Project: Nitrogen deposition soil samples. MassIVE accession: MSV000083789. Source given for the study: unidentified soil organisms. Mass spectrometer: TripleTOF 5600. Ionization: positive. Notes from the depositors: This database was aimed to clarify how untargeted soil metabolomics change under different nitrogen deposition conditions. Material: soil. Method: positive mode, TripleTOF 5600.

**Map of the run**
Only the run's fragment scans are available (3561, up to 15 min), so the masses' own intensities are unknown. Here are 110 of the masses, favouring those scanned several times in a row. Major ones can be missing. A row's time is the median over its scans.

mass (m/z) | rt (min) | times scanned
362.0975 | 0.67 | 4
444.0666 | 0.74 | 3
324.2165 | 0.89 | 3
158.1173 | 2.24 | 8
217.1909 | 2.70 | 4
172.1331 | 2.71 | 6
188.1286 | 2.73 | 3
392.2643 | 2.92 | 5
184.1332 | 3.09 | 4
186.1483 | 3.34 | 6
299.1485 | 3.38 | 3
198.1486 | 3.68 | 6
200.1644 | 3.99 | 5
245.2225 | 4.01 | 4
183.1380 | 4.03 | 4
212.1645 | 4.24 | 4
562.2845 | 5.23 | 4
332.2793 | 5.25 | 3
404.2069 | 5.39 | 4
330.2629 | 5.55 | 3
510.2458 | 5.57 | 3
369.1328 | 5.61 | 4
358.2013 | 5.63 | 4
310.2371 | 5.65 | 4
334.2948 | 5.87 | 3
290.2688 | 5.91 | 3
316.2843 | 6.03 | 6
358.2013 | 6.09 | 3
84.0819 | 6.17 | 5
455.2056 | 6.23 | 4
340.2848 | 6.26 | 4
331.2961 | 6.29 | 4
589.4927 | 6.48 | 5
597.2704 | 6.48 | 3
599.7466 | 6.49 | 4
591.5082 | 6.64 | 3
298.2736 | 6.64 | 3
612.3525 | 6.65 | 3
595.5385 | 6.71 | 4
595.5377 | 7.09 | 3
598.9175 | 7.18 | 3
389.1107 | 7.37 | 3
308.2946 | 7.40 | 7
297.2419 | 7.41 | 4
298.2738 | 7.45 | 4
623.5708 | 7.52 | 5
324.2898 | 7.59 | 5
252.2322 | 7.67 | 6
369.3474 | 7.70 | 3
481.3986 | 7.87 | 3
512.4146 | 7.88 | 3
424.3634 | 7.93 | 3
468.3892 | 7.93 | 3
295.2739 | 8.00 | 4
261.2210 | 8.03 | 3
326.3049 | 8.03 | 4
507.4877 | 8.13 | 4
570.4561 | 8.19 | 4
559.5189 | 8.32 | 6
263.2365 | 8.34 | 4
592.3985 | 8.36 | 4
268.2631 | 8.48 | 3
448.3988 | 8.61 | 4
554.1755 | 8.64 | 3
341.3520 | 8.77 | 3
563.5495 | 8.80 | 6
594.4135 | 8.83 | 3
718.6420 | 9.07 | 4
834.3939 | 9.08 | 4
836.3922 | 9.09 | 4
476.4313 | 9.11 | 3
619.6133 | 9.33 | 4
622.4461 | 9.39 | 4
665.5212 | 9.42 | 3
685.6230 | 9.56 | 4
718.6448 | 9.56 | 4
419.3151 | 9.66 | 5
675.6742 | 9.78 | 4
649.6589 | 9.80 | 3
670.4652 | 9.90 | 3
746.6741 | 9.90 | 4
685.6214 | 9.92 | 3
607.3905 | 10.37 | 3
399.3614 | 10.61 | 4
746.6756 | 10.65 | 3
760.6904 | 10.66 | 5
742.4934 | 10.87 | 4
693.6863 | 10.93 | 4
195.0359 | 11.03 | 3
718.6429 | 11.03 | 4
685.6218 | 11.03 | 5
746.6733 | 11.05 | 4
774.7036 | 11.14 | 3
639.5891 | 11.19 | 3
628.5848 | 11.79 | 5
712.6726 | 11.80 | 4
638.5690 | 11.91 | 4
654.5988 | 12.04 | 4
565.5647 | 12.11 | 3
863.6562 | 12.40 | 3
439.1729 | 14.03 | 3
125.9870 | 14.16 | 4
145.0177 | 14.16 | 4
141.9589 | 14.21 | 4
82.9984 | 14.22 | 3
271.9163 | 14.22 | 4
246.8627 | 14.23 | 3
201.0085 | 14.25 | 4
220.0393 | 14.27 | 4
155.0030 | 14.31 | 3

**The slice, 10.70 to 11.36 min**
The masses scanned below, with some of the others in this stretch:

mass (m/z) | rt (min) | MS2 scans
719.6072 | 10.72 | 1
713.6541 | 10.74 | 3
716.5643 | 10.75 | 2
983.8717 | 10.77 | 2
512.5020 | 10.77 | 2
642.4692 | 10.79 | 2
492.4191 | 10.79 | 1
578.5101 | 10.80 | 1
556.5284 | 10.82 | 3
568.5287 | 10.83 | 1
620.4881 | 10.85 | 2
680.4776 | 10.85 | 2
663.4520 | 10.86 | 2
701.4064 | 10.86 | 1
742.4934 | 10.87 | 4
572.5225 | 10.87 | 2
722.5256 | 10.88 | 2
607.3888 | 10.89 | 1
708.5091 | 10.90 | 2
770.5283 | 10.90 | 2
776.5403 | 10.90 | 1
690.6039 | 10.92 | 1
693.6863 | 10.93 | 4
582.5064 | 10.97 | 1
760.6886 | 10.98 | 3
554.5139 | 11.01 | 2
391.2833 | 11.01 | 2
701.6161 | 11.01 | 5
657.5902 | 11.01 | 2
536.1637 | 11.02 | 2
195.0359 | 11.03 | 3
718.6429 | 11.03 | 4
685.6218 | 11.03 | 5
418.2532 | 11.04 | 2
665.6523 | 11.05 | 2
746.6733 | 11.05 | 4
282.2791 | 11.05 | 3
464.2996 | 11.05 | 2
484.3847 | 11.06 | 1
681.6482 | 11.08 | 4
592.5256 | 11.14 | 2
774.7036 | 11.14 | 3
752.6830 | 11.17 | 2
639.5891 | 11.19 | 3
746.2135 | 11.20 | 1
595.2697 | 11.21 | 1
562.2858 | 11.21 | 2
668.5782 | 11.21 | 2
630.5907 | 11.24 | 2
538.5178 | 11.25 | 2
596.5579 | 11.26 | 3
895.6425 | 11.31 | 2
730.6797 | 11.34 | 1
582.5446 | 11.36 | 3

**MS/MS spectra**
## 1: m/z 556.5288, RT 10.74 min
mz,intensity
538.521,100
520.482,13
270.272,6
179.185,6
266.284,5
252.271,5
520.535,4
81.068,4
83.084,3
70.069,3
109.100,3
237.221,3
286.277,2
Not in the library, but it fragments like Cer 32:0;O2 offset by +44.0262 = +C2H4O. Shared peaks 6, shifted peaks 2. That gives C34H69NO4 ([M+H]+). The scaffold is a hypothesis.
Peaks: 538.521: C34H68NO3+; 252.271: C17H34N+; 109.100: C8H13+; 83.084: C6H11+; 81.068: C6H9+

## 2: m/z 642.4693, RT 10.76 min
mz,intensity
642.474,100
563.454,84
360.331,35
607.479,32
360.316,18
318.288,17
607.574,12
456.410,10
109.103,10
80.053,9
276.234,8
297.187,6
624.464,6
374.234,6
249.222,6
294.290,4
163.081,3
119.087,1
Likely formula C34H69NO6S ([M+Na]+, ion C34H69NNaO6S+). Another ion of the same compound would help confirm this. Confidence 0.77.
Peaks: 642.474: C34H69NNaO6S+ (precursor); 624.464: C34H67NNaO5S+; 360.331: C21H46NOS+; 249.222: C17H29O+

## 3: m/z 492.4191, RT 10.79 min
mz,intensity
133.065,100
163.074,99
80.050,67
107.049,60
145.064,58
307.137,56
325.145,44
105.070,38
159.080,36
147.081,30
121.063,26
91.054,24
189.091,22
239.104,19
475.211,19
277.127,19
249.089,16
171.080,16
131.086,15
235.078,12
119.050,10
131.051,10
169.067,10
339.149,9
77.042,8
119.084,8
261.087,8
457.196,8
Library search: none. No confident formula. By mass alone: 80.050 C5H6N+.

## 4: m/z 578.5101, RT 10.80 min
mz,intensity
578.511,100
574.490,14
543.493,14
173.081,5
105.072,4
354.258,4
Elutes with scan 1, and together they fit one molecule, C34H69NO4, as [M+H]+ there and [M+Na]+ here. So this ion is probably C34H69NNaO4+.
Peaks: 578.511: C34H69NNaO4+ (precursor); 354.258: C18H37NNaO4+; 173.081: C8H13O4+; 105.072: C8H9+

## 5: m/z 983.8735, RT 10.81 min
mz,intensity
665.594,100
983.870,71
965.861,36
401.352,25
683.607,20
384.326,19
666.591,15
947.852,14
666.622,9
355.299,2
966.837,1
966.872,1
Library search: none. No confident formula. Losses from the precursor: H2O to 965.861, 2 H2O to 947.852.

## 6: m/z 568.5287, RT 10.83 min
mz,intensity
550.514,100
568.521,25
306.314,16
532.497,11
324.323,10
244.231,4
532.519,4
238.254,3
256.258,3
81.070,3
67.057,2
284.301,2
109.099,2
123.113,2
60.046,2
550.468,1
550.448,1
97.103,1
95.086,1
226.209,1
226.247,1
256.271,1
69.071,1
A weak lead: Cer 35:1;O3, C35H69NO4, [M+H]+. Confidence 0.54.
Peaks: 550.514: C35H68NO3+; 324.323: C21H42NO+; 306.314: C21H40N+

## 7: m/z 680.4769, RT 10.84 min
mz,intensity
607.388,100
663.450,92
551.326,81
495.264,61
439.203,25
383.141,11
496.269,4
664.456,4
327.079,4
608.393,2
Likely Tris(2,4-di-tert-butylphenyl)phosphate, CC(C)(C)c1ccc(OP(=O)(Oc2ccc(C(C)(C)C)cc2C(C)(C)C)Oc2ccc(C(C)(C)C)cc2C(C)(C)C)c(C(C)(C)C)c1 (C42H63O4P, [M+NH4]+). Confidence 0.72. Likely class: Organic phosphoric acids and derivatives.
Chance of each structure for C42H63O4P [M+NH4]+: Tris(2,4-di-tert-butylphenyl)phosphate, CC(C)(C)c1ccc(OP(=O)(Oc2ccc(C(C)(C)C)cc2C(C)(C)C)Oc2ccc(C(C)(C)C)cc2C(C)(C)C)c(C(C)(C)C)c1 0.72; tris(3,5-ditert-butylphenyl) phosphate, CC(C)(C)c1cc(OP(=O)(Oc2cc(C(C)(C)C)cc(C(C)(C)C)c2)Oc2cc(C(C)(C)C)cc(C(C)(C)C)c2)cc(C(C)(C)C)c1 0.04; not listed 0.24
Peaks: 663.450: C42H64O4P+; 607.388: C38H56O4P+; 551.326: C34H48O4P+; 495.264: C30H40O4P+; 439.203: C26H32O4P+; 383.141: C22H24O4P+

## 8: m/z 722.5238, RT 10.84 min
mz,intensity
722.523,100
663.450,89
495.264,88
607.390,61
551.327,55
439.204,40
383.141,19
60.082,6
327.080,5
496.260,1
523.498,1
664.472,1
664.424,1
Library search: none. No confident formula. Losses from the precursor: C3H9N to 663.450. By mass alone: 60.082 C3H10N+.

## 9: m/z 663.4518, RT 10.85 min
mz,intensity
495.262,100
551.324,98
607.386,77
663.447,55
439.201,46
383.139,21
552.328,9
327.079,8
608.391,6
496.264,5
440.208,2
Elutes with scan 7, and the two masses fit one molecule, C42H63O4P, as [M+NH4]+ there and [M+H]+ here. So this ion is probably C42H64O4P+.
Peaks: 663.447: C42H64O4P+ (precursor); 607.386: C38H56O4P+; 551.324: C34H48O4P+; 495.262: C30H40O4P+; 439.201: C26H32O4P+; 383.139: C22H24O4P+

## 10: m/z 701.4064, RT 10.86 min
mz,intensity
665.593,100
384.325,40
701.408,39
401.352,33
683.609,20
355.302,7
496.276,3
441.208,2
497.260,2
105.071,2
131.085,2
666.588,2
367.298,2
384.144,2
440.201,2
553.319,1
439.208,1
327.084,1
Comes out with scan 7, and the two masses fit one molecule, C42H63O4P, as [M+NH4]+ there and [M+K]+ here. So this ion is probably C42H63KO4P+.

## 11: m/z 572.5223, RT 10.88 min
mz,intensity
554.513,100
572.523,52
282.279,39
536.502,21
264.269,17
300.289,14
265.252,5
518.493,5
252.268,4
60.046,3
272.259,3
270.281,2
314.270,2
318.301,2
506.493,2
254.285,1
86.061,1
A weak lead: Cer 34:0;O4, C34H69NO5, [M+H]+. Confidence 0.56.
Peaks: 572.523: C34H70NO5+ (precursor); 554.513: C34H68NO4+; 536.502: C34H66NO3+; 518.493: C34H64NO2+; 300.289: C18H38NO2+; 282.279: C18H36NO+; 265.252: C18H33O+; 264.269: C18H34N+

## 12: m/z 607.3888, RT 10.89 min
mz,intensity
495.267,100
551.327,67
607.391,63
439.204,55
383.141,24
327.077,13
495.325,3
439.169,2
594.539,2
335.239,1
Likely formula C38H55O4P ([M+H]+, ion C38H56O4P+). Confidence 0.87. Likely class: Organic phosphoric acids and derivatives.
Chance of each structure for C38H55O4P [M+H]+: CC(C)(C)c1ccc(OP(=O)(Oc2ccc(C(C)(C)C)cc2C(C)(C)C)Oc2ccc(C(C)(C)C)cc2C(C)(C)C)cc1 (in silico) 0.16; (2-tert-butylphenyl) bis(2,4-ditert-butylphenyl) phosphate, CC(C)(C)c1ccc(OP(=O)(Oc2ccccc2C(C)(C)C)Oc2ccc(C(C)(C)C)cc2C(C)(C)C)c(C(C)(C)C)c1 0.04; not listed 0.80
Peaks: 607.391: C38H56O4P+ (precursor); 551.327: C34H48O4P+; 495.267: C30H40O4P+; 439.204: C26H32O4P+; 383.141: C22H24O4P+; 327.077: C18H16O4P+

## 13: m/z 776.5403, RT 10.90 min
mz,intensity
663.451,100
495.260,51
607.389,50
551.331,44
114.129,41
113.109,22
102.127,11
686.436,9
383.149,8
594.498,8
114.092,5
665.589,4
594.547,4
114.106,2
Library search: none. No confident formula. By mass alone: 114.129 C7H16N+, 113.109 C6H13N2+, 102.127 C6H16N+.

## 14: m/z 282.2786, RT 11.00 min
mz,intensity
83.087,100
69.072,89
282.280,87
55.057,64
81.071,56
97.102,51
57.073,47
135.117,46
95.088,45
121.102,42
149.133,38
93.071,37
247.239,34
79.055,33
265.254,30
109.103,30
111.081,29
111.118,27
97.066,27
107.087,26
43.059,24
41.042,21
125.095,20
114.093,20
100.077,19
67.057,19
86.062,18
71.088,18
Ion formula C18H36NO+; adduct and structure open. May be an in-source fragment. Confidence 0.99.
Peaks: 282.280: C18H36NO+ (precursor); 265.254: C18H33O+; 149.133: C11H17+; 135.117: C10H15+; 125.095: C8H13O+; 121.102: C9H13+; 114.093: C6H12NO+; 111.118: C8H15+; 111.081: C7H11O+; 109.103: C8H13+; 107.087: C8H11+; 100.077: C5H10NO+; 97.102: C7H13+; 97.066: C6H9O+; 93.071: C7H9+; 83.087: C6H11+; 81.071: C6H9+; 79.055: C6H7+

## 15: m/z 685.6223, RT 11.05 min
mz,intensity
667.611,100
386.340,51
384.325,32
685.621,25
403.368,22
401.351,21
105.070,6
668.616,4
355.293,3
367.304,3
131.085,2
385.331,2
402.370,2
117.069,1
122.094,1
Likely formula C44H80N2O3 ([M+H]+, ion C44H81N2O3+). Confidence 0.88. Likely class: Fatty Acyls.
Chance of each structure for C44H80N2O3 [M+H]+: CCCCCCCCCCCCCCCCCC(=O)NCc1cccc(CNC(=O)CCCCCCCCCCC(O)CCCCCC)c1 0.23; CCCCCCCCCCCCCCCCCC(=O)NCc1cccc(CNC(=O)CCCCCCCCCCCCCCCCCO)c1 (in silico) 0.03; not listed 0.74
Peaks: 685.621: C44H81N2O3+ (precursor); 667.611: C44H79N2O2+; 403.368: C26H47N2O+; 401.351: C26H45N2O+; 386.340: C26H44NO+; 384.325: C26H42NO+; 105.070: C8H9+

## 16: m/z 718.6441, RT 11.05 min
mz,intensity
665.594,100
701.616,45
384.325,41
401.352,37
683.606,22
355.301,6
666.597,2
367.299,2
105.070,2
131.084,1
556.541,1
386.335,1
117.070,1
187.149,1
Likely formula C44H80N2O4 ([M+NH4]+, ion C44H84N3O4+). Confidence 0.72.
Peaks: 701.616: C44H81N2O4+; 683.606: C44H79N2O3+; 665.594: C44H77N2O2+; 401.352: C26H45N2O+; 355.301: C25H39O+

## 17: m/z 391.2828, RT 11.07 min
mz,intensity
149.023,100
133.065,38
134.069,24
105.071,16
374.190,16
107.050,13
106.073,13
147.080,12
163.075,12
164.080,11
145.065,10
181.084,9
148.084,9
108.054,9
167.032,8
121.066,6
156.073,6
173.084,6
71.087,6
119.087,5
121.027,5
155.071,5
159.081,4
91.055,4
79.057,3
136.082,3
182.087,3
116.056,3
Likely formula C24H38O4 ([M+H]+, ion C24H39O4+). Confidence 0.90. Likely class: Benzene and substituted derivatives.
Peaks: 181.084: C10H13O3+; 167.032: C8H7O4+; 163.075: C10H11O2+; 159.081: C11H11O+; 155.071: C8H11O3+; 149.023: C8H5O3+; 147.080: C10H11O+; 145.065: C10H9O+; 133.065: C9H9O+; 121.066: C8H9O+; 121.027: C7H5O2+; 119.087: C9H11+; 107.050: C7H7O+; 105.071: C8H9+; 71.087: C5H11+

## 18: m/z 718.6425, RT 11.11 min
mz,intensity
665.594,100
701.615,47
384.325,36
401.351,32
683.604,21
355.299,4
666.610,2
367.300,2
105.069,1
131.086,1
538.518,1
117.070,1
Likely formula C44H80N2O4 ([M+NH4]+, ion C44H84N3O4+). Confidence 0.72.
Peaks: 701.615: C44H81N2O4+; 683.604: C44H79N2O3+; 665.594: C44H77N2O2+; 401.351: C26H45N2O+

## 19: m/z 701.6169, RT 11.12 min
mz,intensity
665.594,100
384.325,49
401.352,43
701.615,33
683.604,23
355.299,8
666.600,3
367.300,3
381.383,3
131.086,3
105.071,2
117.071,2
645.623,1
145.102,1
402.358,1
Tentatively CCCCCCC(O)CCCCCCCCCCC(=O)NCc1cccc(CNC(=O)CCCCCCCCCCC(O)CCCCCC)c1 or a related isomer (C44H80N2O4, [M+H]+). Confidence 0.55. Likely class: Fatty Acyls.
Peaks: 701.615: C44H81N2O4+ (precursor); 683.604: C44H79N2O3+; 665.594: C44H77N2O2+; 401.352: C26H45N2O+; 384.325: C26H42NO+

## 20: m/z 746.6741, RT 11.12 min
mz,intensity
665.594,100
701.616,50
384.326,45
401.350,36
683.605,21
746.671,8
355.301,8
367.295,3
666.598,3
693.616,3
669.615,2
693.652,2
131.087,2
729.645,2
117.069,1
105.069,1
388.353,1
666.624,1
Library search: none. Formula candidates: C46H88N3O4+ 0.10. Losses from the precursor: C2H7N to 701.616.

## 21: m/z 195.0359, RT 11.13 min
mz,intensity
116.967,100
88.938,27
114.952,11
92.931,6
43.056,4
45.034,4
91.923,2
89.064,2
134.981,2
Likely inorganic or metal-containing ion. Confidence 0.80.

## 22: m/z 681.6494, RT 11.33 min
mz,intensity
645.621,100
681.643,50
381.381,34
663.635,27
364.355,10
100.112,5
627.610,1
Likely formula C42H84N2O4 ([M+H]+, ion C42H85N2O4+).

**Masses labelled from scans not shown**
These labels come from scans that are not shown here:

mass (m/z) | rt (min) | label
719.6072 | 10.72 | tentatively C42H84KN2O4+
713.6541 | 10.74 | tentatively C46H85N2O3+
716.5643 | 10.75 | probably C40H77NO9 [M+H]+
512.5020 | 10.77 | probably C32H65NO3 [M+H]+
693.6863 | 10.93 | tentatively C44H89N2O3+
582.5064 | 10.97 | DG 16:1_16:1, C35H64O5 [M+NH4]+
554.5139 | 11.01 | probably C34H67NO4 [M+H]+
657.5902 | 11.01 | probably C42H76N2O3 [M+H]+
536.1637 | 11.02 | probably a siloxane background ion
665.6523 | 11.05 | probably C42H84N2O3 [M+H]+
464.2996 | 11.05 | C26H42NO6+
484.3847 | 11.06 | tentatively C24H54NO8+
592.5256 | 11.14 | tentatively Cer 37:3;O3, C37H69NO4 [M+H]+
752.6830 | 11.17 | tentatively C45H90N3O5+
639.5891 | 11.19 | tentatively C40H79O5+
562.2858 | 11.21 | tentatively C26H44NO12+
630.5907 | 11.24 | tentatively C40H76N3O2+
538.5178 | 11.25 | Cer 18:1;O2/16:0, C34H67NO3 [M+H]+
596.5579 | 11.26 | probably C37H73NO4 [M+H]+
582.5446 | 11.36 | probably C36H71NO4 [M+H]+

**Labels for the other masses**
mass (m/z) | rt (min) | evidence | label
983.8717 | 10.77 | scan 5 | unassigned
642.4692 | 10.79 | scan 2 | probably C34H69NO6S [M+Na]+
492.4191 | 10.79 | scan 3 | unassigned
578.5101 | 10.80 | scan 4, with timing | probably [M+Na]+ of the molecule that gives 556.5284 (C34H69NO4)
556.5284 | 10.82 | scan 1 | probably C34H69NO4 [M+H]+
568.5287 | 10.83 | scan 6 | tentatively Cer 35:1;O3, C35H69NO4 [M+H]+
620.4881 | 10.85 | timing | probably [M+H]+ of the molecule that gives 642.4692 (C34H69NO6S)
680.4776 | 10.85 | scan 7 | likely Tris(2,4-di-tert-butylphenyl)phosphate, C42H63O4P [M+NH4]+, usually a lab contaminant
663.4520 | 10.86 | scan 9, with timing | probably [M+H]+ of the molecule that gives 680.4776 (likely Tris(2,4-di-tert-butylphenyl)phosphate), usually a lab contaminant
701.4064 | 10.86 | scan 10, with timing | probably [M+K]+ of the molecule that gives 680.4776 (likely Tris(2,4-di-tert-butylphenyl)phosphate), usually a lab contaminant
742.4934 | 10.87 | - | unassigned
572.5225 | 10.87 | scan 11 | tentatively Cer 34:0;O4, C34H69NO5 [M+H]+
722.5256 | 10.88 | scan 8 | unassigned
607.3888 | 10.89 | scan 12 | probably C38H55O4P [M+H]+
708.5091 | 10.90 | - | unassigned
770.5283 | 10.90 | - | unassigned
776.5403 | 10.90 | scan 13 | unassigned
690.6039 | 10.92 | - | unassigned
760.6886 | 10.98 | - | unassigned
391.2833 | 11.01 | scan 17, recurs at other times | probably C24H38O4 [M+H]+ (perhaps background, or a peak's tail)
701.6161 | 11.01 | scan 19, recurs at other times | tentatively CCCCCCC(O)CCCCCCCCCCC(=O)NCc1cccc(CNC(=O)CCCCCCCCCCC(O)CCCCCC)c1 or an isomer, C44H80N2O4 [M+H]+, usually a lab contaminant (perhaps background, or a peak's tail)
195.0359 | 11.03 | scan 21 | probably an inorganic or metal-containing ion
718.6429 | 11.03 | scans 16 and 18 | probably C44H80N2O4 [M+NH4]+
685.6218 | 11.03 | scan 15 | probably C44H80N2O3 [M+H]+
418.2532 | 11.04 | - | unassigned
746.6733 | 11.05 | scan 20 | unassigned
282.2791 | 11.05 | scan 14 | C18H36NO+
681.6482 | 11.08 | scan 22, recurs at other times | probably C42H84N2O4 [M+H]+ (perhaps background, or a peak's tail)
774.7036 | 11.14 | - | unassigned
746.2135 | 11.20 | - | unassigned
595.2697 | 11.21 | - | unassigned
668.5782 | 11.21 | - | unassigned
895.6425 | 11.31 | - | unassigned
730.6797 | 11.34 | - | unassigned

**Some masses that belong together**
- At 10.79 min, 2 masses probably come from one molecule, C34H69NO6S: 642.4692 [M+Na]+ and 620.4881 [M+H]+.
- At 10.82 min, 2 masses probably come from one molecule, C34H69NO4: 556.5284 [M+H]+ and 578.5101 [M+Na]+.
- At 10.85 min, 3 masses probably come from one molecule, likely Tris(2,4-di-tert-butylphenyl)phosphate (C42H63O4P), usually a lab contaminant: 680.4776 [M+NH4]+, 663.4520 [M+H]+ and 701.4064 [M+K]+.